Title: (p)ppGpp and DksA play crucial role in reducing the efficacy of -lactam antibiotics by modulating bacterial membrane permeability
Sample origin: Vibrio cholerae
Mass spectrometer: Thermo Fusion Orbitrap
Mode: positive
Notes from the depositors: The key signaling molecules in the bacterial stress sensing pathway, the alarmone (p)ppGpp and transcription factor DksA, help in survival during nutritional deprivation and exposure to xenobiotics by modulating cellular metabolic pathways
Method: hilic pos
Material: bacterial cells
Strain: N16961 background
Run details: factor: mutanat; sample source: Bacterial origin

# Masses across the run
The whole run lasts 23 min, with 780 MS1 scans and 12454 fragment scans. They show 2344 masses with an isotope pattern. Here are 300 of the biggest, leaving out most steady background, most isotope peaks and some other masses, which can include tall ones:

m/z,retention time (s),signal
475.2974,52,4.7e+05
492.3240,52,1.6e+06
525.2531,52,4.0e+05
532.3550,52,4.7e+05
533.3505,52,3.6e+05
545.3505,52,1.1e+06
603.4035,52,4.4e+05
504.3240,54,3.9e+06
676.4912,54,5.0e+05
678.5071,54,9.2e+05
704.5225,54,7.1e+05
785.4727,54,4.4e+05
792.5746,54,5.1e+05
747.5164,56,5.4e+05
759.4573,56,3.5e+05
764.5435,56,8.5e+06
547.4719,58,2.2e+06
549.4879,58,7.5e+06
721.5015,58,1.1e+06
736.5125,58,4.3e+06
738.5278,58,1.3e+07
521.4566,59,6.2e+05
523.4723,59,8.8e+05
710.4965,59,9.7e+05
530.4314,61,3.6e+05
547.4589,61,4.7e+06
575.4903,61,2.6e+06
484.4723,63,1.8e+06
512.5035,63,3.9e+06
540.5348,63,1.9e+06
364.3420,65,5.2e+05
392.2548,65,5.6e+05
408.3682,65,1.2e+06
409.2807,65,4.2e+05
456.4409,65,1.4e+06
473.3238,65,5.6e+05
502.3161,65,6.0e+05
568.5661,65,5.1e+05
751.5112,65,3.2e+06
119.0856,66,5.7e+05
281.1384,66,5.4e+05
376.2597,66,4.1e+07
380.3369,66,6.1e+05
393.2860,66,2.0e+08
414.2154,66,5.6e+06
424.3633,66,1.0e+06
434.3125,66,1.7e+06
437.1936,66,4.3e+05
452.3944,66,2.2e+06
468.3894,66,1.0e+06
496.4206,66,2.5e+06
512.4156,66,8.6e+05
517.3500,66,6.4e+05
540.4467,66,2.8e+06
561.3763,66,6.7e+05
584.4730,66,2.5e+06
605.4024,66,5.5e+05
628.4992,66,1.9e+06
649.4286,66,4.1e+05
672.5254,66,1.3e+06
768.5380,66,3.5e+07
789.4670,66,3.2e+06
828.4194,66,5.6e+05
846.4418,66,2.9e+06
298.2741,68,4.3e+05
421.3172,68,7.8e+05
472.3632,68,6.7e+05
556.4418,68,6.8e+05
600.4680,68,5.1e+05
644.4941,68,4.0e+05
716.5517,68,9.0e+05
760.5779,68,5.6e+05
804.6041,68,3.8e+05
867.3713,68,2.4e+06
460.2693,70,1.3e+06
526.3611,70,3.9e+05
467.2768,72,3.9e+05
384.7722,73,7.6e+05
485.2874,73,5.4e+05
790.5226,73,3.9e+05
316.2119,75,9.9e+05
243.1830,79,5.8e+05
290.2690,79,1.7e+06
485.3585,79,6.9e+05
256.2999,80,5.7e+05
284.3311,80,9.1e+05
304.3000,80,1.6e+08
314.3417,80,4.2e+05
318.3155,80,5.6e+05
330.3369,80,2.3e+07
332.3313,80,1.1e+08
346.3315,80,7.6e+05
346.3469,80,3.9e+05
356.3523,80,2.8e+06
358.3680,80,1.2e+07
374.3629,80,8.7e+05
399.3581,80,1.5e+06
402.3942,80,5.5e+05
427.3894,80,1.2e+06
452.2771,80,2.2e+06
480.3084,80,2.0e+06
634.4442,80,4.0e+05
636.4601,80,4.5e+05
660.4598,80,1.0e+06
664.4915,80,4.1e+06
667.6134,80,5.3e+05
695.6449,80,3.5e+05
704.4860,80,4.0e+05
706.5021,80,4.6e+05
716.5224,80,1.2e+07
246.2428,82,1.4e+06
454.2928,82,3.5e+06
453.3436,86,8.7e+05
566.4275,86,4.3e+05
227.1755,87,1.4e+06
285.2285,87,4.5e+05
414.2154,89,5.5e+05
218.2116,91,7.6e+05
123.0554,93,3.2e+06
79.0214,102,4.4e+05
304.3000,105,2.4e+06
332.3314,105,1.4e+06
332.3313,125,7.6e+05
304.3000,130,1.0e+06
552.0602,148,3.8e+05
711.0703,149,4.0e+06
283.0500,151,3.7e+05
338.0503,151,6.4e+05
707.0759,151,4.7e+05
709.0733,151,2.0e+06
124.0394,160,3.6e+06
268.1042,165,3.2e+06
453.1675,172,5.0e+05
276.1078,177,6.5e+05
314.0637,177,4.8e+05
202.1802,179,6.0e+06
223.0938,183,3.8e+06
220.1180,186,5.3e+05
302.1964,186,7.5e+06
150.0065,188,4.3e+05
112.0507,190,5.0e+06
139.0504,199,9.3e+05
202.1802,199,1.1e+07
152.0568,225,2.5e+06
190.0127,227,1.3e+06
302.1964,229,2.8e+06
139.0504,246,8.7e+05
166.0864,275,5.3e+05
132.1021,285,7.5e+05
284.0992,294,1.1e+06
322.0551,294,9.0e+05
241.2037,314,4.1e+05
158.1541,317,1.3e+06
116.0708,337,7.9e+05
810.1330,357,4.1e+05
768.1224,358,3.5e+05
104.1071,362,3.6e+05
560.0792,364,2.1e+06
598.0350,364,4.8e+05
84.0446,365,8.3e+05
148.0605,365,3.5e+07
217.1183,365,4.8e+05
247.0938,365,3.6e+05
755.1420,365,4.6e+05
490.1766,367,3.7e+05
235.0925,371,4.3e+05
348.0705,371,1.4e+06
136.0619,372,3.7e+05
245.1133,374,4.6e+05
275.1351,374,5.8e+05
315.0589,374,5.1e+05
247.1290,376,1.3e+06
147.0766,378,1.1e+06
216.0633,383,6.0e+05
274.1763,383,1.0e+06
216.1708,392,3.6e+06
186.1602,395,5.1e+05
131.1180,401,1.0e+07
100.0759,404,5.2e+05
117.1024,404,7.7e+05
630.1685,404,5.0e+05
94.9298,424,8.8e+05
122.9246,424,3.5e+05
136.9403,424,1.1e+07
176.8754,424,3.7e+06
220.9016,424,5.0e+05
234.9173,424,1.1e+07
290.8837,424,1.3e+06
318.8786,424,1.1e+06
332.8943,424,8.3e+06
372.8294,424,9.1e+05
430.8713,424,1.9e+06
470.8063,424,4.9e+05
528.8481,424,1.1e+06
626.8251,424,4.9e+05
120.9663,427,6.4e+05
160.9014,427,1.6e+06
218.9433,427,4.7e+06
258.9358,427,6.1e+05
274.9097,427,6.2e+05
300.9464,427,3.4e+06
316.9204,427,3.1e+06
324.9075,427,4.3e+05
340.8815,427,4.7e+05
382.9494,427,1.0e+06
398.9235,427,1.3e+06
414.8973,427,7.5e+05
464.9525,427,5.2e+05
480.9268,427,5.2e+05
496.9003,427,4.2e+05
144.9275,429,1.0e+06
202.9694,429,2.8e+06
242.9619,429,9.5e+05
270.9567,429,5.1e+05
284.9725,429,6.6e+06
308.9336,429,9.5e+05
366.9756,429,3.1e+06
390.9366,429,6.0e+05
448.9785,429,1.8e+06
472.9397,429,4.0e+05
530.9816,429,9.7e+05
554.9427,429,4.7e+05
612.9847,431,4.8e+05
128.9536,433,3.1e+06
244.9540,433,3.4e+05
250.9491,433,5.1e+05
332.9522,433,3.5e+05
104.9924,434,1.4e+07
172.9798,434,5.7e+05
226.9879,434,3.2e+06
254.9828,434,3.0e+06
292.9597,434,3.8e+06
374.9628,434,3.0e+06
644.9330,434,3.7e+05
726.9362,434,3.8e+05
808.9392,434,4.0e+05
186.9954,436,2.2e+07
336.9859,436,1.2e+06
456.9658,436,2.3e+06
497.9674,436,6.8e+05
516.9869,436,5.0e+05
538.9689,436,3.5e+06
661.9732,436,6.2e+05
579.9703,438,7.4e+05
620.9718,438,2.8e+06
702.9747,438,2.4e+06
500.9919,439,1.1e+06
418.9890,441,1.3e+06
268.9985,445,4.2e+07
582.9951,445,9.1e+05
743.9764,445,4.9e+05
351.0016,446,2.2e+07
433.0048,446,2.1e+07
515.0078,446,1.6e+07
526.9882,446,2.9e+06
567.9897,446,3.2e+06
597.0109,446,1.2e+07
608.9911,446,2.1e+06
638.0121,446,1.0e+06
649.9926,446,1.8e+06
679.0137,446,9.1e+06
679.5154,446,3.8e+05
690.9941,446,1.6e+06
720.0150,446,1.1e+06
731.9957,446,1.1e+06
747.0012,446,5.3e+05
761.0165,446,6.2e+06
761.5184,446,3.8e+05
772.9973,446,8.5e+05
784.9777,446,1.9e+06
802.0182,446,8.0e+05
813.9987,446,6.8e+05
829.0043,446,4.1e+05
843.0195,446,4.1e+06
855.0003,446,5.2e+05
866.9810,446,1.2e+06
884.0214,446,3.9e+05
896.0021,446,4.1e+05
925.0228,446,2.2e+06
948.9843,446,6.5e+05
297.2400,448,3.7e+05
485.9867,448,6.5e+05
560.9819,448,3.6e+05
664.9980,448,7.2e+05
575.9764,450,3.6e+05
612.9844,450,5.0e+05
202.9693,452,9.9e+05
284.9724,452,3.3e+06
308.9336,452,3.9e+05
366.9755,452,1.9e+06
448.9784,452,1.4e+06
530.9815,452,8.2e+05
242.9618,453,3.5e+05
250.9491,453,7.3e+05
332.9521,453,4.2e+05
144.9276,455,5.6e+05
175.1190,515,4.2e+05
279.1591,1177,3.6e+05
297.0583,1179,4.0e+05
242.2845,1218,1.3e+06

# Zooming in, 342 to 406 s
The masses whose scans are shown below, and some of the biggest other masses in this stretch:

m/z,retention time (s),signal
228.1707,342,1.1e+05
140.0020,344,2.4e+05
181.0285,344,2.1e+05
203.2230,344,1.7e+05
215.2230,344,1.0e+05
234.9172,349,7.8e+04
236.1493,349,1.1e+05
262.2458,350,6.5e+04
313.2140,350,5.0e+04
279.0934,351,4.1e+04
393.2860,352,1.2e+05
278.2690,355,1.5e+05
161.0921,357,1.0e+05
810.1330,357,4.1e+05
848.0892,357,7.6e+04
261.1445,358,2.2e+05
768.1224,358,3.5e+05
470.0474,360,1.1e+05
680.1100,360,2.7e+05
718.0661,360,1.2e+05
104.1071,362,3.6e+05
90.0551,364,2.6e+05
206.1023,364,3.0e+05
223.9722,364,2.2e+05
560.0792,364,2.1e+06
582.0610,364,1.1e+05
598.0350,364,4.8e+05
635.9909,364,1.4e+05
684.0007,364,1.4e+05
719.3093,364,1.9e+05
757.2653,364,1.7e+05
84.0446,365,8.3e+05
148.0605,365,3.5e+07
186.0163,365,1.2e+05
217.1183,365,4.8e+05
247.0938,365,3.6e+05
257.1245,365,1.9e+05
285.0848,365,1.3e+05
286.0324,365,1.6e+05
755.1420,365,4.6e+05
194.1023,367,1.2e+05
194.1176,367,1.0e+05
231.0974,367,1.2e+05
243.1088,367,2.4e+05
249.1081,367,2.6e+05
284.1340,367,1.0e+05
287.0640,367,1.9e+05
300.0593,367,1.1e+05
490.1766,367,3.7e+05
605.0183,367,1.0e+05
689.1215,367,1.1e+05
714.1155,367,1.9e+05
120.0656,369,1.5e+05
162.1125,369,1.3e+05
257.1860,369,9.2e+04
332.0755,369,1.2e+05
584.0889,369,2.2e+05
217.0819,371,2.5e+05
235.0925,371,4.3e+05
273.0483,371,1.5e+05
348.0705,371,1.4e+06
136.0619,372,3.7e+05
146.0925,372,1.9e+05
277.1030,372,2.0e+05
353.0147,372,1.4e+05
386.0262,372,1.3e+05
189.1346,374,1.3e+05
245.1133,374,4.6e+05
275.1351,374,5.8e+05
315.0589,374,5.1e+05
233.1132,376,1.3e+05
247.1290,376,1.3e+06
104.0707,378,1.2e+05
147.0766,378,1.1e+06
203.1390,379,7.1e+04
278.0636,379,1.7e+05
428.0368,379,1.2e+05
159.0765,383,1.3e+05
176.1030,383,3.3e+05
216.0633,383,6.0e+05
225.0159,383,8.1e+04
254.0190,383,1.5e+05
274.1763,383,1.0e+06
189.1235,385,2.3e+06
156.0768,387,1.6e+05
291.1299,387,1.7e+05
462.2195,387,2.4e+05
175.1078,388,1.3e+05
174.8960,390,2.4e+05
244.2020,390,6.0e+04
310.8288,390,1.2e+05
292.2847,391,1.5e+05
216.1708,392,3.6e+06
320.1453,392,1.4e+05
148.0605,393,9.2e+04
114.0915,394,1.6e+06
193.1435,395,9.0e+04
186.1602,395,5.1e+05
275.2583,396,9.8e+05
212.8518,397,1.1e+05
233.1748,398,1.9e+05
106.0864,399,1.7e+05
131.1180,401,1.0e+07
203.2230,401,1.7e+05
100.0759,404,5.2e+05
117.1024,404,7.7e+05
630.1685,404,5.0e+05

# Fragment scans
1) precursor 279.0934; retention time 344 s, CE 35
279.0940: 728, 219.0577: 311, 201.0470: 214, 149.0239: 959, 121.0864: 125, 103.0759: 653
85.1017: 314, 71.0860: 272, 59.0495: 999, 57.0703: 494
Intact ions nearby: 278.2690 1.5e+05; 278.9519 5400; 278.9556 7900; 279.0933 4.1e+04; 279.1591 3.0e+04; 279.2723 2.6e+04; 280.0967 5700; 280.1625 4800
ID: Ion formula probably C18H16OP+. The spectrum may be mixed.

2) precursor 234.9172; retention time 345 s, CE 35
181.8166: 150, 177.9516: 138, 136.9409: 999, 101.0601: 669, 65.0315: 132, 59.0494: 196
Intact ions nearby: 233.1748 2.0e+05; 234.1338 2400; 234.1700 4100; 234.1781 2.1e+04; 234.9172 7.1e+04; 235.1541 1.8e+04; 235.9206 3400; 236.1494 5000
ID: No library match. No confident formula. Mass differences fit H3PO4 to 136.9409.

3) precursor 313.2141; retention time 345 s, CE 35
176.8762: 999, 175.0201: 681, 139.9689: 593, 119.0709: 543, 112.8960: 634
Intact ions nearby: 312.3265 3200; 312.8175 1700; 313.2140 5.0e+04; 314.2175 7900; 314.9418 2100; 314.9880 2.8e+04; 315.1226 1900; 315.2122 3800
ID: The ion is C16H34KO3+. This ion alone may not settle the call. Much of the strong signal is not assigned to this ion.

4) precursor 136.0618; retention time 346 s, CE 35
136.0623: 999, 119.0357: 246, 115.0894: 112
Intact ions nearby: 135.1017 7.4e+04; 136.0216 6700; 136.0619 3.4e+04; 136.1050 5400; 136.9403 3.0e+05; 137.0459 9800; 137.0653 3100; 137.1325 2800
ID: The ion is C5H6N5+. This scan alone may not settle the call. (p = 0.98).
Annotated peaks:
  136.0623 = C5H6N5+ precursor
  119.0357 = C5H3N4+ loss of NH3

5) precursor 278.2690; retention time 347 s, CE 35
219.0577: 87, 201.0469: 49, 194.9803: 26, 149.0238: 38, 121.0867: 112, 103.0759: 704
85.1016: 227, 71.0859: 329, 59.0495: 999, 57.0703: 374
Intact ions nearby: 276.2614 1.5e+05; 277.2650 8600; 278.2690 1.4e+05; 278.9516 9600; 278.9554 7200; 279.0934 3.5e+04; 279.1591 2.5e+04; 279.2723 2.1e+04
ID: Tentatively 1-[2-(2-methoxyethoxy)ethoxy]decane, CCCCCCCCCCOCCOCCOC or a related isomer (C15H32O3, [M+NH4]+). (p = 0.52).
Annotated peaks:
  121.0867 = C5H13O3+ loss of C10H23N
  103.0759 = C5H11O2+
  85.1016 = C6H13+
  71.0859 = C5H11+
  59.0495 = C3H7O+
  57.0703 = C4H9+

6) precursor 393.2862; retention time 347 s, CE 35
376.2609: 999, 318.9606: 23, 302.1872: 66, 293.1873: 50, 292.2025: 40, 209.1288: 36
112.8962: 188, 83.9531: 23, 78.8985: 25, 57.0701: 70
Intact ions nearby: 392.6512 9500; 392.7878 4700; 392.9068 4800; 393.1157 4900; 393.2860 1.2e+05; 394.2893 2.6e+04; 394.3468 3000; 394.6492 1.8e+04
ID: Tentatively CC(C)(C)C(=O)Nc1cc(NC(=O)C(C)(C)C)cc(NC(=O)C(C)(C)C)c1 or a related isomer (C21H33N3O3, [M+NH4]+). (p = 0.51).
Candidates for C21H33N3O3 [M+NH4]+, with the chance of each:
  CC(C)(C)C(=O)Nc1cc(NC(=O)C(C)(C)C)cc(NC(=O)C(C)(C)C)c1 (0.36)
  something else (0.64)
Annotated peaks:
  376.2609 = C21H34N3O3+ loss of NH3
  293.1873 = C16H25N2O3+ loss of C5H12N2
  292.2025 = C16H26N3O2+ loss of C5H11NO
  57.0701 = C4H9+

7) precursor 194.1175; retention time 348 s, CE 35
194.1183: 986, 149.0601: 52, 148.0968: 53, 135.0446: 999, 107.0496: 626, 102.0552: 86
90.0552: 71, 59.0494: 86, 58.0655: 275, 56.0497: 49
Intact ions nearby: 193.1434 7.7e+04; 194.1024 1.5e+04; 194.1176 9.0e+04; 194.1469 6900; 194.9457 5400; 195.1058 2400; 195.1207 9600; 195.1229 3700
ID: Ion C11H16NO2+, likely [M]+ of C11H16NO2; structure open. (p = 0.84).
Candidates for C11H16NO2 [M]+, with the chance of each:
  (4-carboxyphenyl)methyl-trimethylazanium, C[N+](C)(C)Cc1ccc(C(=O)O)cc1 (0.55)
  (3-carboxyphenyl)methyl-trimethylazanium, C[N+](C)(C)Cc1cccc(C(=O)O)c1 (0.06)
  something else (0.39)
Annotated peaks:
  194.1183 = C11H16NO2+ precursor
  149.0601 = C9H9O2+ loss of C2H7N
  135.0446 = C8H7O2+ loss of C3H9N
  107.0496 = C7H7O+ loss of C4H9NO
  102.0552 = C4H8NO2+ loss of C7H8
  90.0552 = C3H8NO2+ loss of C8H8
  59.0494 = C3H7O+ loss of C8H9NO
  58.0655 = C3H8N+ loss of C8H8O2
  56.0497 = C3H6N+ loss of C8H10O2

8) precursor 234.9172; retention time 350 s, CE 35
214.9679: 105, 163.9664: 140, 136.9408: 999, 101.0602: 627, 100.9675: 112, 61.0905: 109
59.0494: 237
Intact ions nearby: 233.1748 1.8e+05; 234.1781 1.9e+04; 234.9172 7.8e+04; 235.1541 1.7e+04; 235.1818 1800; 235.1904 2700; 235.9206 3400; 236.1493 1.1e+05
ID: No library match. No confident formula. Mass differences fit H3PO4 to 136.9408.

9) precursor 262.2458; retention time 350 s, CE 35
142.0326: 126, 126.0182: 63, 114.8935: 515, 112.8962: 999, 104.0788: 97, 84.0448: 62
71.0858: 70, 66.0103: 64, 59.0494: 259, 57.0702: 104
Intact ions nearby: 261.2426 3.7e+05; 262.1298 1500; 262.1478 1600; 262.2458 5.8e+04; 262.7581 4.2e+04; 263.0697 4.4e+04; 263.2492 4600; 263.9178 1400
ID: The ion is C15H33O3+. The selected precursor is its M+1 isotope peak.

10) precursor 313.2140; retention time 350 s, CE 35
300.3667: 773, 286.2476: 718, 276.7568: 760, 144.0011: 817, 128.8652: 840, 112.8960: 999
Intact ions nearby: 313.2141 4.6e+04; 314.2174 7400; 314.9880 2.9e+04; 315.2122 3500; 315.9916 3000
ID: The ion is C16H34KO3+. This ion alone may not settle the call. Much of the strong signal is not assigned to this ion.

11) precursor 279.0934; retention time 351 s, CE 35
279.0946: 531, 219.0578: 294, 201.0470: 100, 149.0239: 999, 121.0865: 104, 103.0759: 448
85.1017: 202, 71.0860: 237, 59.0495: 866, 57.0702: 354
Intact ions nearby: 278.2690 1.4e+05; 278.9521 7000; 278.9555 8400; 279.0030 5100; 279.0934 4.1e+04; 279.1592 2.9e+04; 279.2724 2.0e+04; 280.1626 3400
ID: Ion formula probably C18H16OP+. The spectrum may be mixed.

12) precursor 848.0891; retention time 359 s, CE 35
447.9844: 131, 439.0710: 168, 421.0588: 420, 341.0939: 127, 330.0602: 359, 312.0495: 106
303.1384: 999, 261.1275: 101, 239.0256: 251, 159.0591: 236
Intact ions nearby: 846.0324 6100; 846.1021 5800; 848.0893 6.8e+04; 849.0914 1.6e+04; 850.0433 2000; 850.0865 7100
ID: [M+K]+ of C23H38N7O17P3S: Acetyl-CoA, CC(=O)SCCNC(=O)CCNC(=O)C(O)C(C)(C)COP(=O)(O)OP(=O)(O)OCC1OC(n2cnc3c(N)ncnc32)C(O)C1OP(=O)(O)O, or an isomer much like it. (p = 0.97). Class: Fatty Acyls.
Candidates for C23H38N7O17P3S [M+K]+, with the chance of each:
  Acetyl-CoA, CC(=O)SCCNC(=O)CCNC(=O)C(O)C(C)(C)COP(=O)(O)OP(=O)(O)OCC1OC(n2cnc3c(N)ncnc32)C(O)C1OP(=O)(O)O (0.42)
  something else (0.58)
Annotated peaks:
  159.0591 = C6H11N2OS+

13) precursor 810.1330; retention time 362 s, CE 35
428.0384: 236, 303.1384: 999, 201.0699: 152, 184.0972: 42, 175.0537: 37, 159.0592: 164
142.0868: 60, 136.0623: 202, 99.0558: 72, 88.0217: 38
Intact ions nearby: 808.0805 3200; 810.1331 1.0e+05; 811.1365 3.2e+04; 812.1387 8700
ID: Elutes with scan 12, and the two masses fit one molecule, C23H38N7O17P3S, as [M+K]+ there and [M+H]+ here. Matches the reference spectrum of Acetyl-CoA. Formula C23H38N7O17P3S, ion [M+H]+, structure CC(=O)SCCNC(=O)CCNC(=O)C(O)C(C)(C)COP(=O)(O)OP(=O)(O)OCC1OC(n2cnc3c(N)ncnc32)C(O)C1OP(=O)(O)O.
Annotated peaks:
  159.0592 = C6H11N2OS+
  136.0623 = C5H6N5+ protonated adenine

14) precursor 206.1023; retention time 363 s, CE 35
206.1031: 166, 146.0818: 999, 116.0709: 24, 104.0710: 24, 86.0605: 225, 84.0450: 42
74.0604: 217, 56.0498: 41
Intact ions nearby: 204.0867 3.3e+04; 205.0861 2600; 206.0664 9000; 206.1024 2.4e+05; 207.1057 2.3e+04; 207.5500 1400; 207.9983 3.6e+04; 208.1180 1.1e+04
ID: Ion C8H16NO5+, likely [M+H]+ of C8H15NO5; structure open. (p = 0.92). Class: Carboxylic acids and derivatives.
Candidates for C8H15NO5 [M+H]+, with the chance of each:
  3-[2-carboxyethyl(2-hydroxyethyl)amino]propanoic acid, O=C(O)CCN(CCO)CCC(=O)O (0.13)
  COC(=O)CN(CCO)CC(=O)OC (0.04)
  something else (0.83)
Annotated peaks:
  206.1031 = C8H16NO5+ precursor
  146.0818 = C6H12NO3+ loss of C2H4O2
  86.0605 = C4H8NO+ loss of C4H8O4
  84.0450 = C4H6NO+ loss of C4H10O4
  74.0604 = C3H8NO+ loss of C5H8O4
  56.0498 = C3H6N+ loss of C5H10O5

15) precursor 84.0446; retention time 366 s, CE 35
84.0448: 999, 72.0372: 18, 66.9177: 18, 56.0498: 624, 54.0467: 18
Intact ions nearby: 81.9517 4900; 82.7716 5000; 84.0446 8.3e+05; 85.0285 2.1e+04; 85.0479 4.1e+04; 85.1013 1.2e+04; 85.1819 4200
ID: The ion is C4H6NO+. May be an in-source fragment. (p = 0.97).
Annotated peaks:
  84.0448 = C4H6NO+ precursor
  56.0498 = C3H6N+ loss of CO

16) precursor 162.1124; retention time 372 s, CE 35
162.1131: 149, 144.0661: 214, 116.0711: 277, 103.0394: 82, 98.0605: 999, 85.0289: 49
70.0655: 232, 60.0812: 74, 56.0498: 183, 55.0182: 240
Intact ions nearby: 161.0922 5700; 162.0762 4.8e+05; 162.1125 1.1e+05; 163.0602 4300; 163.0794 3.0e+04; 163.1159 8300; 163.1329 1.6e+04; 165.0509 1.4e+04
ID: The ion is C7H16NO3+. (p = 1.00).
Annotated peaks:
  162.1131 = C7H16NO3+ precursor
  116.0711 = C5H10NO2+ loss of C2H6O
  103.0394 = C4H7O3+ loss of C3H9N
  98.0605 = C5H8NO+
  85.0289 = C4H5O2+
  70.0655 = C4H8N+ loss of C3H8O3
  60.0812 = C3H10N+ loss of C4H6O3
  56.0498 = C3H6N+ loss of C4H10O3
  55.0182 = C3H3O+

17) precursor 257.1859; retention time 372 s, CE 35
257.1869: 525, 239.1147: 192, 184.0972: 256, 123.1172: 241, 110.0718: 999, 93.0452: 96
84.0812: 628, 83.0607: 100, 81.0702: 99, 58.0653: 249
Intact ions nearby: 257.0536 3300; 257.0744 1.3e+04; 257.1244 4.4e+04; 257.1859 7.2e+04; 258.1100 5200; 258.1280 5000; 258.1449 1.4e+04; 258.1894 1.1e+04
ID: Ion formula probably C13H25N2O3+. The call may need more than this one scan. (p = 0.81).
Annotated peaks:
  257.1869 = C13H25N2O3+ precursor
  184.0972 = C9H14NO3+ loss of C4H11N
  123.1172 = C9H15+ loss of C4H10N2O3
  93.0452 = C5H5N2+
  84.0812 = C5H10N+ loss of C8H15NO3
  83.0607 = C4H7N2+ loss of C9H18O3
  81.0702 = C6H9+ loss of C7H16N2O3
  58.0653 = C3H8N+ loss of C10H17NO3

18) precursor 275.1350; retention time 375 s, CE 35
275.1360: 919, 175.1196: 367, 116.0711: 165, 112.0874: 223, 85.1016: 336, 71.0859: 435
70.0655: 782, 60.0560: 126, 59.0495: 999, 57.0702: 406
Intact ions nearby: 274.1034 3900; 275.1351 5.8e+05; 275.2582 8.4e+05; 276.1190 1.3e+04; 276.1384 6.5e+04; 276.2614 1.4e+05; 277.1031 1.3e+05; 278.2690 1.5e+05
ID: Ion C10H19N4O5+, likely [M+H]+ of C10H18N4O5; structure open. (p = 1.00). Class: Carboxylic acids and derivatives.
Annotated peaks:
  275.1360 = C10H19N4O5+ precursor
  175.1196 = C6H15N4O2+ loss of C4H4O3
  116.0711 = C5H10NO2+ loss of C5H9N3O3
  112.0874 = C5H10N3+ loss of C5H9NO5
  85.1016 = C6H13+ loss of C4H6N4O5
  71.0859 = C5H11+
  70.0655 = C4H8N+
  59.0495 = C3H7O+
  57.0702 = C4H9+

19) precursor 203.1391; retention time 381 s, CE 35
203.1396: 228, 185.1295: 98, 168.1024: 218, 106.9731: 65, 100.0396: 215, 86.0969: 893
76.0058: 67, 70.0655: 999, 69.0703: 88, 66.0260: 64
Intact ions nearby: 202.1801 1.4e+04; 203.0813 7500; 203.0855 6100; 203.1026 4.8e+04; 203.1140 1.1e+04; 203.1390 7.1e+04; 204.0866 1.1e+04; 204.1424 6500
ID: Ion C9H19N2O3+, likely [M+H]+ of C9H18N2O3; structure open. (p = 0.89) Class: Fatty Acyls. The spectrum may be mixed.
Candidates for C9H18N2O3 [M+H]+, with the chance of each:
  4-(5-aminopentylamino)-4-oxobutanoic acid, NCCCCCNC(=O)CCC(=O)O (in silico) (0.21)
  something else (0.79)
Annotated peaks:
  203.1396 = C9H19N2O3+ precursor
  185.1295 = C9H17N2O2+ loss of H2O
  168.1024 = C9H14NO2+ loss of H2O + NH3
  100.0396 = C4H6NO2+ loss of C5H13NO
  86.0969 = C5H12N+ loss of C4H7NO3
  70.0655 = C4H8N+ loss of C5H11NO3
  69.0703 = C5H9+ loss of C4H10N2O3

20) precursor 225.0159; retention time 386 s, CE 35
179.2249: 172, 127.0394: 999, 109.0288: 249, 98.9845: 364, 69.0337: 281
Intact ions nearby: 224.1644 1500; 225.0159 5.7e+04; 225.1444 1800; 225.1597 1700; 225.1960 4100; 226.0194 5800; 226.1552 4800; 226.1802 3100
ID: The ion is C6H10O7P+. (p = 0.95).
Annotated peaks:
  127.0394 = C6H7O3+ loss of H3PO4
  109.0288 = C6H5O2+
  98.9845 = H4O4P+ loss of C6H6O3
  69.0337 = C4H5O+ loss of C2H5O6P

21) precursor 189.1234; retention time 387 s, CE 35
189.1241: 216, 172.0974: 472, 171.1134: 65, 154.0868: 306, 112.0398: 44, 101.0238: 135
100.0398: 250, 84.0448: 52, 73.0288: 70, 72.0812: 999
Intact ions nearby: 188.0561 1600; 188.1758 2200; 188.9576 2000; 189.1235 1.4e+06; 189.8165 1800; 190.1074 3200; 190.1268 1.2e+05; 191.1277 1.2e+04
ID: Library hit: NCCCCNC(=O)CCC(=O)O; C8H16N2O3; [M+H]+.
Annotated peaks:
  189.1241 = C8H17N2O3+ precursor
  172.0974 = C8H14NO3+ loss of NH3
  154.0868 = C8H12NO2+ loss of H2O + NH3
  112.0398 = C5H6NO2+
  101.0238 = C4H5O3+ from *C(=O)CCC(=O)O
  100.0398 = C4H6NO2+ loss of C4H11NO
  84.0448 = C4H6NO+ loss of C4H11NO2
  73.0288 = C3H5O2+ loss of C5H12N2O
  72.0812 = C4H10N+ from *CCCCN

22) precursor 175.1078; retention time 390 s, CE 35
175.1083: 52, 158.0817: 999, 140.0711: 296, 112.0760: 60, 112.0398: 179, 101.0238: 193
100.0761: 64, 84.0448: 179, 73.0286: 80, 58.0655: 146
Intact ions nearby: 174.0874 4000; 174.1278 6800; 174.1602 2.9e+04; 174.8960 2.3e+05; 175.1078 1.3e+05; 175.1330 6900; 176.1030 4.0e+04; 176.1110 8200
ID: Ion C7H15N2O3+, likely [M+H]+ of C7H14N2O3; structure open. (p = 0.99).
Annotated peaks:
  175.1083 = C7H15N2O3+ precursor
  158.0817 = C7H12NO3+ loss of NH3
  140.0711 = C7H10NO2+ loss of H2O + NH3
  112.0760 = C6H10NO+ loss of CH5NO2
  112.0398 = C5H6NO2+
  101.0238 = C4H5O3+ loss of C3H10N2
  100.0761 = C5H10NO+ loss of C2H5NO2
  84.0448 = C4H6NO+ loss of C3H9NO2
  73.0286 = C3H5O2+ loss of C4H10N2O
  58.0655 = C3H8N+ loss of C4H7NO3

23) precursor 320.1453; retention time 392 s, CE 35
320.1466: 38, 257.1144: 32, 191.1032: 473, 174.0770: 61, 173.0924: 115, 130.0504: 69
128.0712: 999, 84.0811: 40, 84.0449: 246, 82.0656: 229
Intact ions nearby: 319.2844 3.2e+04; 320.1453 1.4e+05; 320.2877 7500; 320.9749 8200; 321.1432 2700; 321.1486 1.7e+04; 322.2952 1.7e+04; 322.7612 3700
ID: The ion is C12H22N3O7+. (p = 1.00). Class: Carboxylic acids and derivatives.
Annotated peaks:
  320.1466 = C12H22N3O7+ precursor
  191.1032 = C7H15N2O4+ loss of C5H7NO3
  174.0770 = C7H12NO4+ loss of C5H10N2O3
  173.0924 = C7H13N2O3+ loss of C5H9NO4
  130.0504 = C5H8NO3+ loss of C7H14N2O4
  128.0712 = C6H10NO2+ loss of C6H12N2O5
  84.0449 = C4H6NO+
  82.0656 = C5H8N+

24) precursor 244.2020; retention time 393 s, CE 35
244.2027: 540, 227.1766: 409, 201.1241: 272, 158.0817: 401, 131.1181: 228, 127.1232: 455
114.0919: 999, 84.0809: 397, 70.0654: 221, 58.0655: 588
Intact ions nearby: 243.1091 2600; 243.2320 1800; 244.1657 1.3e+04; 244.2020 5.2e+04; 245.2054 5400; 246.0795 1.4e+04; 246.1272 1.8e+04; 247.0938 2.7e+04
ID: The ion is C12H26N3O2+. (p = 0.99).
Annotated peaks:
  244.2027 = C12H26N3O2+ precursor
  227.1766 = C12H23N2O2+ loss of NH3
  131.1181 = C6H15N2O+ loss of C6H11NO
  127.1232 = C7H15N2+ loss of C5H11NO2
  114.0919 = C6H12NO+ loss of C6H14N2O
  84.0809 = C5H10N+ loss of C7H16N2O2
  70.0654 = C4H8N+ loss of C8H18N2O2
  58.0655 = C3H8N+ loss of C9H18N2O2

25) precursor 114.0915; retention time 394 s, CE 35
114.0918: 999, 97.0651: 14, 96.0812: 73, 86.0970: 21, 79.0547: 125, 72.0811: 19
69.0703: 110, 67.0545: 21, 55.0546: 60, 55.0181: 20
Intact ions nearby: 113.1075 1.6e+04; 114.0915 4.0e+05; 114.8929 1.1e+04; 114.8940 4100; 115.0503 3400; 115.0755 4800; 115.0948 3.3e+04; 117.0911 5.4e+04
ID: The ion is C6H12NO+. (p = 1.00).
Annotated peaks:
  114.0918 = C6H12NO+ precursor
  97.0651 = C6H9O+ loss of NH3
  96.0812 = C6H10N+ loss of H2O
  86.0970 = C5H12N+ loss of CO
  79.0547 = C6H7+ loss of H2O + NH3
  72.0811 = C4H10N+ loss of C2H2O
  69.0703 = C5H9+ loss of CH3NO
  67.0545 = C5H7+ loss of CH5NO
  55.0546 = C4H7+ loss of C2H5NO
  55.0181 = C3H3O+ loss of C3H9N

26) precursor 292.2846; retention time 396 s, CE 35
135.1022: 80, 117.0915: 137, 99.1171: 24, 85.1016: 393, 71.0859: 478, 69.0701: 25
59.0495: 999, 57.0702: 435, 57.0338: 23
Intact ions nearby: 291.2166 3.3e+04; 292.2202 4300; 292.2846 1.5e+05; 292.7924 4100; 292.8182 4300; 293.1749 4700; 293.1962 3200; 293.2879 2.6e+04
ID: Ion C16H38NO3+, likely [M+NH4]+ of C16H34O3; structure open. (p = 0.95).
Annotated peaks:
  135.1022 = C6H15O3+ loss of C10H23N
  117.0915 = C6H13O2+
  85.1016 = C6H13+
  71.0859 = C5H11+
  59.0495 = C3H7O+
  57.0702 = C4H9+

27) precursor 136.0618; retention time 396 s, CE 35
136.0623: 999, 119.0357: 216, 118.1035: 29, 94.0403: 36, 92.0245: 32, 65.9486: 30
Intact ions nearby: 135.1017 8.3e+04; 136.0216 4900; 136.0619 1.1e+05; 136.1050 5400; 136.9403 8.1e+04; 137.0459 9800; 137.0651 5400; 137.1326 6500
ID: The ion is C5H6N5+. (p = 1.00). Class: Imidazopyrimidines. May be an in-source fragment.
Annotated peaks:
  136.0623 = C5H6N5+ precursor
  119.0357 = C5H3N4+ loss of NH3
  94.0403 = C4H4N3+ loss of CH2N2
  92.0245 = C4H2N3+ loss of CH4N2

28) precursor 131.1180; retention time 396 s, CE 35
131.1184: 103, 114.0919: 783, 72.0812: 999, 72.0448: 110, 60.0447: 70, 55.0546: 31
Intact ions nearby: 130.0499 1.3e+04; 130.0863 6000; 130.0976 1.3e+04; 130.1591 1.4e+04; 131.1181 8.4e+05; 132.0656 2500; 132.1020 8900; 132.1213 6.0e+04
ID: N-acetylputrescine, C6H14N2O, [M+H]+, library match (level 2). SMILES CC(=O)NCCCCN No standard was run, so an isomer is possible.
Annotated peaks:
  131.1184 = C6H15N2O+ precursor
  114.0919 = C6H12NO+ loss of NH3
  72.0812 = C4H10N+ from *CCCCN
  72.0448 = C3H6NO+ loss of C3H9N
  60.0447 = C2H6NO+ loss of C4H9N
  55.0546 = C4H7+ loss of C2H8N2O

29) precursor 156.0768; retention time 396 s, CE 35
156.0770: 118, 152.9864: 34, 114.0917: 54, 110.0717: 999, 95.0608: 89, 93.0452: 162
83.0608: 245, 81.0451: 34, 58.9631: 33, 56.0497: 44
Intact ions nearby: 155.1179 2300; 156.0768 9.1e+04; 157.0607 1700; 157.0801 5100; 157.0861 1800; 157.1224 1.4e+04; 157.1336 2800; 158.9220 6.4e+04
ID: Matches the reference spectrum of histidine. Formula C6H9N3O2, ion [M+H]+, structure NC(Cc1cnc[nH]1)C(=O)O. Stereochemistry is not determined. Belongs to Organic acids and derivatives / Carboxylic acids and derivatives.
Annotated peaks:
  156.0770 = C6H10N3O2+ precursor
  110.0717 = C5H8N3+ histidine immonium
  95.0608 = C5H7N2+ loss of CH3NO2
  93.0452 = C5H5N2+ loss of CH5NO2
  83.0608 = C4H7N2+ from *Cc1cnc[nH]1
  81.0451 = C4H5N2+ from *Cc1cnc[nH]1
  56.0497 = C3H6N+ loss of C3H4N2O2

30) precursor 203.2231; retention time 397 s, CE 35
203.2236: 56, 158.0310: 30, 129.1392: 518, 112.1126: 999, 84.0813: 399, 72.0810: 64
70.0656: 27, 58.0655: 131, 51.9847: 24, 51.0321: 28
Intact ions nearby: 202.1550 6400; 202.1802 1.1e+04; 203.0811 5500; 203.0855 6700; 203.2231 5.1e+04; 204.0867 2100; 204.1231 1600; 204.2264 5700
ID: Neutral formula C10H26N4 ([M+H]+); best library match Spermine, SMILES C(CCN)NCCCCNCCCN. Class: Organic nitrogen compounds / Organonitrogen compounds.
Annotated peaks:
  203.2236 = C10H27N4+ precursor
  129.1392 = C7H17N2+ from *CCCCNCCCN
  84.0813 = C5H10N+
  72.0810 = C4H10N+ loss of C6H17N3
  70.0656 = C4H8N+
  58.0655 = C3H8N+ loss of C7H19N3

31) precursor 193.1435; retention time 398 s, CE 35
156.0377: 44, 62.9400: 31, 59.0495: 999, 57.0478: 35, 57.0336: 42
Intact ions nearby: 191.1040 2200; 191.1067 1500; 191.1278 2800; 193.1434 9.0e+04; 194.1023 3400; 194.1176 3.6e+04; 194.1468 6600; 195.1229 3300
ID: The ion is C9H21O4+. (p = 0.98).
Annotated peaks:
  59.0495 = C3H7O+ loss of C6H14O3
  57.0336 = C3H5O+

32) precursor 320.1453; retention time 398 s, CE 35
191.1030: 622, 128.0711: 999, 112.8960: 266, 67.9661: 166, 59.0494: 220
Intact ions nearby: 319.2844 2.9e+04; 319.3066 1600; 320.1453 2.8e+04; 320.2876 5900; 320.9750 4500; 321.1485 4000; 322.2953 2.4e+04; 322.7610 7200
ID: Ion C12H22N3O7+, likely [M+H]+ of C12H21N3O7; structure open. (p = 0.97).
Candidates for C12H21N3O7 [M+H]+, with the chance of each:
  gamma-glutamyl-meso-diaminopimelic acid, NC(CCCC(NC(=O)CCC(N)C(=O)O)C(=O)O)C(=O)O (0.48)
  something else (0.52)
Annotated peaks:
  191.1030 = C7H15N2O4+ loss of C5H7NO3
  128.0711 = C6H10NO2+ loss of C6H12N2O5
  59.0494 = C3H7O+

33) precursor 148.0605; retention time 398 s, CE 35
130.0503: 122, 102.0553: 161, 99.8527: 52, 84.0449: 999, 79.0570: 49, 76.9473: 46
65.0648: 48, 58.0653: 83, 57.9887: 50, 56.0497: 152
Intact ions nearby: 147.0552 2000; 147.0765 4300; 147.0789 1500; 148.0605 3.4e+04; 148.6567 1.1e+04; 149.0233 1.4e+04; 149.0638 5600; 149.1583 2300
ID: [M+H]+ of C5H9NO4: glutamic acid, NC(CCC(=O)O)C(=O)O. (p = 0.91). Class: Carboxylic acids and derivatives.
Candidates for C5H9NO4 [M+H]+, with the chance of each:
  glutamic acid, NC(CCC(=O)O)C(=O)O (0.91)
  something else (0.09)
Annotated peaks:
  130.0503 = C5H8NO3+ loss of H2O
  102.0553 = C4H8NO2+ loss of CH2O2
  84.0449 = C4H6NO+ loss of CH2O2 + H2O
  58.0653 = C3H8N+ loss of C2H2O4
  56.0497 = C3H6N+ loss of C2H4O4

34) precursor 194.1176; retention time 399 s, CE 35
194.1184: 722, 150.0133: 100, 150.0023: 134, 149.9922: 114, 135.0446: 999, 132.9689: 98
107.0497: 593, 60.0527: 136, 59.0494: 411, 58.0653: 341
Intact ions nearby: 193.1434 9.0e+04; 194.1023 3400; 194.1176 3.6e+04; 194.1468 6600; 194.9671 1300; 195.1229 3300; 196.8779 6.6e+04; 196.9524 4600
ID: The ion is C11H16NO2+. (p = 1.00).
Annotated peaks:
  194.1184 = C11H16NO2+ precursor
  135.0446 = C8H7O2+ loss of C3H9N
  107.0497 = C7H7O+ loss of C4H9NO
  59.0494 = C3H7O+ loss of C8H9NO
  58.0653 = C3H8N+ loss of C8H8O2

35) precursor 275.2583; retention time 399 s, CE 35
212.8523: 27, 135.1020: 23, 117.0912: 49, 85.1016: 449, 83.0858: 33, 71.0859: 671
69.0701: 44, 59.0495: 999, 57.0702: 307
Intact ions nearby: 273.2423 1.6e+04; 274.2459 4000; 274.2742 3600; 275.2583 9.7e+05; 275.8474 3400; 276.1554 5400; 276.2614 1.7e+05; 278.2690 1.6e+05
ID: Ion C16H35O3+, likely [M+H]+ of C16H34O3; structure open. (p = 0.99).
Candidates for C16H34O3 [M+H]+, with the chance of each:
  1-(1-decoxypropan-2-yloxy)propan-2-ol, CCCCCCCCCCOCC(C)OCC(C)O (0.11)
  CC(C)CCCC(C)CCOCC(C)OCC(C)O (in silico) (0.08)
  something else (0.81)
Annotated peaks:
  117.0912 = C6H13O2+ loss of C10H22O
  85.1016 = C6H13+ loss of C10H22O3
  71.0859 = C5H11+
  69.0701 = C5H9+
  59.0495 = C3H7O+
  57.0702 = C4H9+

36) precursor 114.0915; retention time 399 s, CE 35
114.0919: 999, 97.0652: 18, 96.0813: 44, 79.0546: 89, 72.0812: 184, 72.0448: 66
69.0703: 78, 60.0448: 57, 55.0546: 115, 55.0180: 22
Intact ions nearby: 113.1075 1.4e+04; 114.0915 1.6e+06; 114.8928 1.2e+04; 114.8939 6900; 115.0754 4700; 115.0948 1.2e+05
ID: The ion is C6H12NO+. (p = 1.00).
Annotated peaks:
  114.0919 = C6H12NO+ precursor
  97.0652 = C6H9O+ loss of NH3
  96.0813 = C6H10N+ loss of H2O
  79.0546 = C6H7+ loss of H2O + NH3
  72.0812 = C4H10N+ loss of C2H2O
  72.0448 = C3H6NO+ loss of C3H6
  69.0703 = C5H9+ loss of CH3NO
  60.0448 = C2H6NO+ loss of C4H6
  55.0546 = C4H7+ loss of C2H5NO
  55.0180 = C3H3O+ loss of C3H9N

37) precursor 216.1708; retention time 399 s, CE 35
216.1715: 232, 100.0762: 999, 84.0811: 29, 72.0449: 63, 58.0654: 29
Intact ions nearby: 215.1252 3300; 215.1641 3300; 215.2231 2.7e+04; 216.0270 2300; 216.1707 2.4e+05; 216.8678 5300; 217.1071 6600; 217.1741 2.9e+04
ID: The ion is C10H22N3O2+. (p = 1.00).
Annotated peaks:
  216.1715 = C10H22N3O2+ precursor
  100.0762 = C5H10NO+ loss of C5H12N2O
  72.0449 = C3H6NO+ loss of C7H16N2O

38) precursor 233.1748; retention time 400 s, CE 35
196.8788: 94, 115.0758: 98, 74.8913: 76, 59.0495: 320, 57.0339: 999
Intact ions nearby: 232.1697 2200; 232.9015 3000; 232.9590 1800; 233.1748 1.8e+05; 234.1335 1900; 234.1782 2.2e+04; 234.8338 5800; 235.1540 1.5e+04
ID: Ion C12H25O4+, likely [M+H]+ of C12H24O4; structure open. (p = 0.92).
Annotated peaks:
  115.0758 = C6H11O2+ loss of C6H14O2
  59.0495 = C3H7O+ loss of C9H18O3
  57.0339 = C3H5O+ loss of C9H20O3

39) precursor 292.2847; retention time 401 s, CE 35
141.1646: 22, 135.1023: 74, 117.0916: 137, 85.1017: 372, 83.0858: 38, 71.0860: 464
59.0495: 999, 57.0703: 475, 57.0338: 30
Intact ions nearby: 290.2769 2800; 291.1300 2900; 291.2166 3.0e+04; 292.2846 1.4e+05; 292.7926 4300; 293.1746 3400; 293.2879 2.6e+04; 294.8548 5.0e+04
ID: Ion C16H38NO3+, likely [M+NH4]+ of C16H34O3; structure open. (p = 0.95).
Annotated peaks:
  135.1023 = C6H15O3+ loss of C10H23N
  117.0916 = C6H13O2+
  85.1017 = C6H13+
  71.0860 = C5H11+
  59.0495 = C3H7O+
  57.0703 = C4H9+

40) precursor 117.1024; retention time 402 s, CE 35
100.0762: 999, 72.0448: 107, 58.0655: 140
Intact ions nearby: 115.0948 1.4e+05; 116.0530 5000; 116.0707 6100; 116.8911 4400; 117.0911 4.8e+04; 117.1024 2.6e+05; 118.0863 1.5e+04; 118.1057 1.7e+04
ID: Ion C5H13N2O+, likely [M+H]+ of C5H12N2O; structure open. (p = 0.98). Class: Carboxylic acids and derivatives.
Candidates for C5H12N2O [M+H]+, with the chance of each:
  N-monoacetylalkane-alpha,omega-diamine, CC(=O)NCCCN (0.36)
  N-(3-aminopropyl)-N-methylformamide, CN(C=O)CCCN (0.07)
  something else (0.57)
Annotated peaks:
  100.0762 = C5H10NO+ loss of NH3
  72.0448 = C3H6NO+ loss of C2H7N
  58.0655 = C3H8N+ loss of C2H5NO

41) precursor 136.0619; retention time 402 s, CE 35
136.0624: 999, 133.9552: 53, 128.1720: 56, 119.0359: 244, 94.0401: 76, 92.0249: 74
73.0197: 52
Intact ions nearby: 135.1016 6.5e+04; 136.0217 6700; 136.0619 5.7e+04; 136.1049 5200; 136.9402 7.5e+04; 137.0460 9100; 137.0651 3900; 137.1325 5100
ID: The ion is C5H6N5+. May be an in-source fragment. (p = 1.00).
Annotated peaks:
  136.0624 = C5H6N5+ precursor
  119.0359 = C5H3N4+ loss of NH3
  94.0401 = C4H4N3+ loss of CH2N2
  92.0249 = C4H2N3+ loss of CH4N2

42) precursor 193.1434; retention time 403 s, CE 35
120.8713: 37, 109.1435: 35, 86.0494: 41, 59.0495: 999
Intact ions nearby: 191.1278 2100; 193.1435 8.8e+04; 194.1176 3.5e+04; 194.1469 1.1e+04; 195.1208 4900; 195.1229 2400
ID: The ion is C9H21O4+. (p = 0.97).
Annotated peaks:
  59.0495 = C3H7O+ loss of C6H14O3

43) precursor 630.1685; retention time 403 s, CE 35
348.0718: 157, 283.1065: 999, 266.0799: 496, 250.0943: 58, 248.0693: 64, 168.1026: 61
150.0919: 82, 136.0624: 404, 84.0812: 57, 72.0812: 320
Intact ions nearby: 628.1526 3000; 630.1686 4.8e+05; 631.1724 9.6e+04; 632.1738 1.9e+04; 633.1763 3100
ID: Ion C19H34N7O13P2+, likely [M+H]+ of C19H33N7O13P2; structure open. (p = 0.92). Class: Purine nucleotides.
Candidates for C19H33N7O13P2 [M+H]+, with the chance of each:
  NCCCCNC1OC(COP(=O)(O)OP(=O)(O)OCC2OC(n3cnc4c(N)ncnc43)C(O)C2O)C(O)C1O (in silico) (0.14)
  NCCCCNCC(=O)C(O)C(O)COP(=O)(O)OP(=O)(O)OCC1OC(n2cnc3c(N)ncnc32)C(O)C1O (in silico) (0.03)
  something else (0.83)
Annotated peaks:
  136.0624 = C5H6N5+
  84.0812 = C5H10N+
  72.0812 = C4H10N+

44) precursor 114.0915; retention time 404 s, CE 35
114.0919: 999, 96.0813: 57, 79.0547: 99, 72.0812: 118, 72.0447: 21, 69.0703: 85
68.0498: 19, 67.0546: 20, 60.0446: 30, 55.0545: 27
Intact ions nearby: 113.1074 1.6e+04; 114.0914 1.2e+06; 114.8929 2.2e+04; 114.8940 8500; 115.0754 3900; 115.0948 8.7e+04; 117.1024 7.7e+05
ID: The ion is C6H12NO+. (p = 1.00).
Annotated peaks:
  114.0919 = C6H12NO+ precursor
  96.0813 = C6H10N+ loss of H2O
  79.0547 = C6H7+ loss of H2O + NH3
  72.0812 = C4H10N+ loss of C2H2O
  72.0447 = C3H6NO+ loss of C3H6
  69.0703 = C5H9+ loss of CH3NO
  68.0498 = C4H6N+ loss of C2H6O
  67.0546 = C5H7+ loss of CH5NO
  60.0446 = C2H6NO+ loss of C4H6
  55.0545 = C4H7+ loss of C2H5NO

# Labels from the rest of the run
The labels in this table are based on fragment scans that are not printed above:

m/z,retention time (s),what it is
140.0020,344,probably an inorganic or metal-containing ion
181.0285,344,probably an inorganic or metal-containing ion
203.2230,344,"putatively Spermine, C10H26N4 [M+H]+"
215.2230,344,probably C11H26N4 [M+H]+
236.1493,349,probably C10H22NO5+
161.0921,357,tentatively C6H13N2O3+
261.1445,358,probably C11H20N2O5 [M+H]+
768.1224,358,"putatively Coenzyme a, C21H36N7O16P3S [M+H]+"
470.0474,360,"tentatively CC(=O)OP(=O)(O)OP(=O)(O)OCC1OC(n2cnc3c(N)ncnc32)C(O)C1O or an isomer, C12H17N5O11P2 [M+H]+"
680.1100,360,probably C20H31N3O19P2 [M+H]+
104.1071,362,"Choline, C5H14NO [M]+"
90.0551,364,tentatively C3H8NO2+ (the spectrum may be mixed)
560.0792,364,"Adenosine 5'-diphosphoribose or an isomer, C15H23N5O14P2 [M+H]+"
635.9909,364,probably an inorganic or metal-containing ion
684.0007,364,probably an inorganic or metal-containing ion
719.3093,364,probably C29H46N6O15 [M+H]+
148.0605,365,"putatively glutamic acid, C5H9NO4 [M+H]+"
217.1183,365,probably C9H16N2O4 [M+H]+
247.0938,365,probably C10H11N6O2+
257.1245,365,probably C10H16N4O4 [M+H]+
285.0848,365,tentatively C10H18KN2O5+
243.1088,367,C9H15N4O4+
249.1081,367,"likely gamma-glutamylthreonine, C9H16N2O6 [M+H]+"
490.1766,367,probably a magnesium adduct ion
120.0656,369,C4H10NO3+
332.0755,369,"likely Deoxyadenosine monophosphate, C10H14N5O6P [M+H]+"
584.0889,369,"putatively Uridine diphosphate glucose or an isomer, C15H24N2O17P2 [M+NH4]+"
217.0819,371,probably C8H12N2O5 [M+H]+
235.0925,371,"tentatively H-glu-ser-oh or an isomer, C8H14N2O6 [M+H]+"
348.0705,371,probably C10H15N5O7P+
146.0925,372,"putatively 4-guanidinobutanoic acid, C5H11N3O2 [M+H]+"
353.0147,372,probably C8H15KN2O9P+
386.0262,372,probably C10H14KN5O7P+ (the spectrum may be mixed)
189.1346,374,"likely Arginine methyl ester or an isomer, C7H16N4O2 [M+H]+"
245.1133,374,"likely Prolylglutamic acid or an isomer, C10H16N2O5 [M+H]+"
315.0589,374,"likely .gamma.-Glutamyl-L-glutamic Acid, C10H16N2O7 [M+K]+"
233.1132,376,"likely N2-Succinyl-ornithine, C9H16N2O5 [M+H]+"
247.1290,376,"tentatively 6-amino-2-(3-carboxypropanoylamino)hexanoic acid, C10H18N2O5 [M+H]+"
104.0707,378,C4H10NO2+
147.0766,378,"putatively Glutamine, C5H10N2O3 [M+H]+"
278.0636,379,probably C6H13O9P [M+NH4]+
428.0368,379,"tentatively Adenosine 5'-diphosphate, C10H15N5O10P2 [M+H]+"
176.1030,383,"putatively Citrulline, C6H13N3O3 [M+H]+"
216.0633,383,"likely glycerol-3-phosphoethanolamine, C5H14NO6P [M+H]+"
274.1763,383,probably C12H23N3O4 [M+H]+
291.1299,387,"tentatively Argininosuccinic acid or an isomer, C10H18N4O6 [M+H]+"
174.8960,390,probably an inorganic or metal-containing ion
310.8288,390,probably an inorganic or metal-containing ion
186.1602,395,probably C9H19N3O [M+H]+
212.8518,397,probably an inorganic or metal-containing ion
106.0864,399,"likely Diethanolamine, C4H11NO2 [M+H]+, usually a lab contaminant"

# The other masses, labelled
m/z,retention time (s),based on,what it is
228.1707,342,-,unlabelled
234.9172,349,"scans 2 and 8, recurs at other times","unlabelled (perhaps background, or a peak's tail)"
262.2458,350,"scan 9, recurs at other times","perhaps an isotope peak of C15H33O3+ (perhaps background, or a peak's tail)"
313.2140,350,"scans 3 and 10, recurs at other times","probably C16H34KO3+ (the spectrum may be mixed) (perhaps background, or a peak's tail)"
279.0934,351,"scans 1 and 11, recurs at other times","tentatively C18H16OP+ (the spectrum may be mixed) (perhaps background, or a peak's tail)"
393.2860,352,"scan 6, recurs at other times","tentatively CC(C)(C)C(=O)Nc1cc(NC(=O)C(C)(C)C)cc(NC(=O)C(C)(C)C)c1 or an isomer, C21H33N3O3 [M+NH4]+, usually a lab contaminant (perhaps background, or a peak's tail)"
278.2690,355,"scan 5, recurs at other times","tentatively 1-[2-(2-methoxyethoxy)ethoxy]decane or an isomer, C15H32O3 [M+NH4]+, usually a lab contaminant (perhaps background, or a peak's tail)"
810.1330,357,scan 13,"putatively Acetyl-CoA, C23H38N7O17P3S [M+H]+"
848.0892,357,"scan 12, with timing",probably [M+K]+ of the molecule that gives 810.1330 (putatively Acetyl-CoA)
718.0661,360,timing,probably [M+K]+ of the molecule that gives 680.1100 (C20H31N3O19P2)
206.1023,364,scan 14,probably C8H15NO5 [M+H]+
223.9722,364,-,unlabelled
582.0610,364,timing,probably [M+Na]+ of the molecule that gives 560.0792 (Adenosine 5'-diphosphoribose or an isomer)
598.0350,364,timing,probably [M+K]+ of the molecule that gives 560.0792 (Adenosine 5'-diphosphoribose or an isomer)
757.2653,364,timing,probably [M+K]+ of the molecule that gives 719.3093 (C29H46N6O15)
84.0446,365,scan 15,C4H6NO+
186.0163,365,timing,probably [M+K]+ of the molecule that gives 148.0605 (putatively glutamic acid)
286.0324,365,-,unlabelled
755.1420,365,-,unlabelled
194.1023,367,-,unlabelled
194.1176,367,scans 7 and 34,probably C11H16NO2 [M]+
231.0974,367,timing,probably [M+H-H2O]+ of the molecule that gives 249.1081 (likely gamma-glutamylthreonine)
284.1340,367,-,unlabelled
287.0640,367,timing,probably [M+K]+ of the molecule that gives 249.1081 (likely gamma-glutamylthreonine)
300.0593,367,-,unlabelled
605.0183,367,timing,probably [M+K]+ of the molecule that gives 584.0889 (putatively Uridine diphosphate glucose or an isomer)
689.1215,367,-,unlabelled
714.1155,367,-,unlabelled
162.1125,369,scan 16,C7H16NO3+
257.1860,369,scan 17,tentatively C13H25N2O3+
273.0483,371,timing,probably [M+K]+ of the molecule that gives 235.0925 (tentatively H-glu-ser-oh or an isomer)
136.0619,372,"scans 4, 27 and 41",probably C5H6N5+
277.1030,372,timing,probably [M+H]+ of the molecule that gives 315.0589 (likely .gamma.-Glutamyl-L-glutamic Acid)
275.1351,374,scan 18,probably C10H18N4O5 [M+H]+
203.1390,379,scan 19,probably C9H18N2O3 [M+H]+ (the spectrum may be mixed)
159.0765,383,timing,probably [M+H-NH3]+ of the molecule that gives 176.1030 (putatively Citrulline)
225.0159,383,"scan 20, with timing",probably [M+H-2H2O]+ of the molecule that gives 278.0636 (C6H13O9P)
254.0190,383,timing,probably [M+K]+ of the molecule that gives 216.0633 (likely glycerol-3-phosphoethanolamine)
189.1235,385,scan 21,"putatively NCCCCNC(=O)CCC(=O)O, C8H16N2O3 [M+H]+"
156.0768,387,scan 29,"putatively histidine, C6H9N3O2 [M+H]+"
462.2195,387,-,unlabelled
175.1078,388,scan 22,probably C7H14N2O3 [M+H]+
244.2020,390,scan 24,C12H26N3O2+
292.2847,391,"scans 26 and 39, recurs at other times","probably C16H34O3 [M+NH4]+ (perhaps background, or a peak's tail)"
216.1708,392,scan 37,C10H22N3O2+
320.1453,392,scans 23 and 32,probably C12H21N3O7 [M+H]+
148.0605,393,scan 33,"glutamic acid, C5H9NO4 [M+H]+"
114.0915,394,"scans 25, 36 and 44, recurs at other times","C6H12NO+ (perhaps background, or a peak's tail)"
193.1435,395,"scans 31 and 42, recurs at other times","C9H21O4+ (perhaps background, or a peak's tail)"
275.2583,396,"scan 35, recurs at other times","probably C16H34O3 [M+H]+ (perhaps background, or a peak's tail)"
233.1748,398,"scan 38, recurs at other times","probably C12H24O4 [M+H]+ (perhaps background, or a peak's tail)"
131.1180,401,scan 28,"putatively N-acetylputrescine, C6H14N2O [M+H]+"
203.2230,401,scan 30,"putatively Spermine, C10H26N4 [M+H]+"
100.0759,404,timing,probably [M+H-NH3]+ of the molecule that gives 117.1024 (C5H12N2O)
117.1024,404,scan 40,probably C5H12N2O [M+H]+
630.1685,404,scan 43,probably C19H33N7O13P2 [M+H]+

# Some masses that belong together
- At 357 s, 2 masses probably come from one molecule, putatively Acetyl-CoA (C23H38N7O17P3S): 810.1330 [M+H]+ and 848.0892 [M+K]+.
- At 360 s, 2 masses probably come from one molecule, C20H31N3O19P2: 680.1100 [M+H]+ and 718.0661 [M+K]+.
- At 364 s, 3 masses probably come from one molecule, Adenosine 5'-diphosphoribose or an isomer (C15H23N5O14P2): 560.0792 [M+H]+, 582.0610 [M+Na]+ and 598.0350 [M+K]+.
- At 364 s, 2 masses probably come from one molecule, C29H46N6O15: 719.3093 [M+H]+ and 757.2653 [M+K]+.
- At 365 s, 2 masses probably come from one molecule, putatively glutamic acid (C5H9NO4): 148.0605 [M+H]+ and 186.0163 [M+K]+.
- At 367 s, 3 masses probably come from one molecule, likely gamma-glutamylthreonine (C9H16N2O6): 249.1081 [M+H]+, 287.0640 [M+K]+ and 231.0974 [M+H-H2O]+.
- At 369 s, 2 masses probably come from one molecule, putatively Uridine diphosphate glucose or an isomer (C15H24N2O17P2): 584.0889 [M+NH4]+ and 605.0183 [M+K]+.
- At 371 s, 2 masses probably come from one molecule, tentatively H-glu-ser-oh or an isomer (C8H14N2O6): 235.0925 [M+H]+ and 273.0483 [M+K]+.
- At 374 s, 2 masses probably come from one molecule, likely .gamma.-Glutamyl-L-glutamic Acid (C10H16N2O7): 315.0589 [M+K]+ and 277.1030 [M+H]+.
- At 379 s, 2 masses probably come from one molecule, C6H13O9P: 278.0636 [M+NH4]+ and 225.0159 [M+H-2H2O]+.
- At 383 s, 2 masses probably come from one molecule, likely glycerol-3-phosphoethanolamine (C5H14NO6P): 216.0633 [M+H]+ and 254.0190 [M+K]+.
- At 383 s, 2 masses probably come from one molecule, putatively Citrulline (C6H13N3O3): 176.1030 [M+H]+ and 159.0765 [M+H-NH3]+.
- At 404 s, 2 masses probably come from one molecule, C5H12N2O: 117.1024 [M+H]+ and 100.0759 [M+H-NH3]+.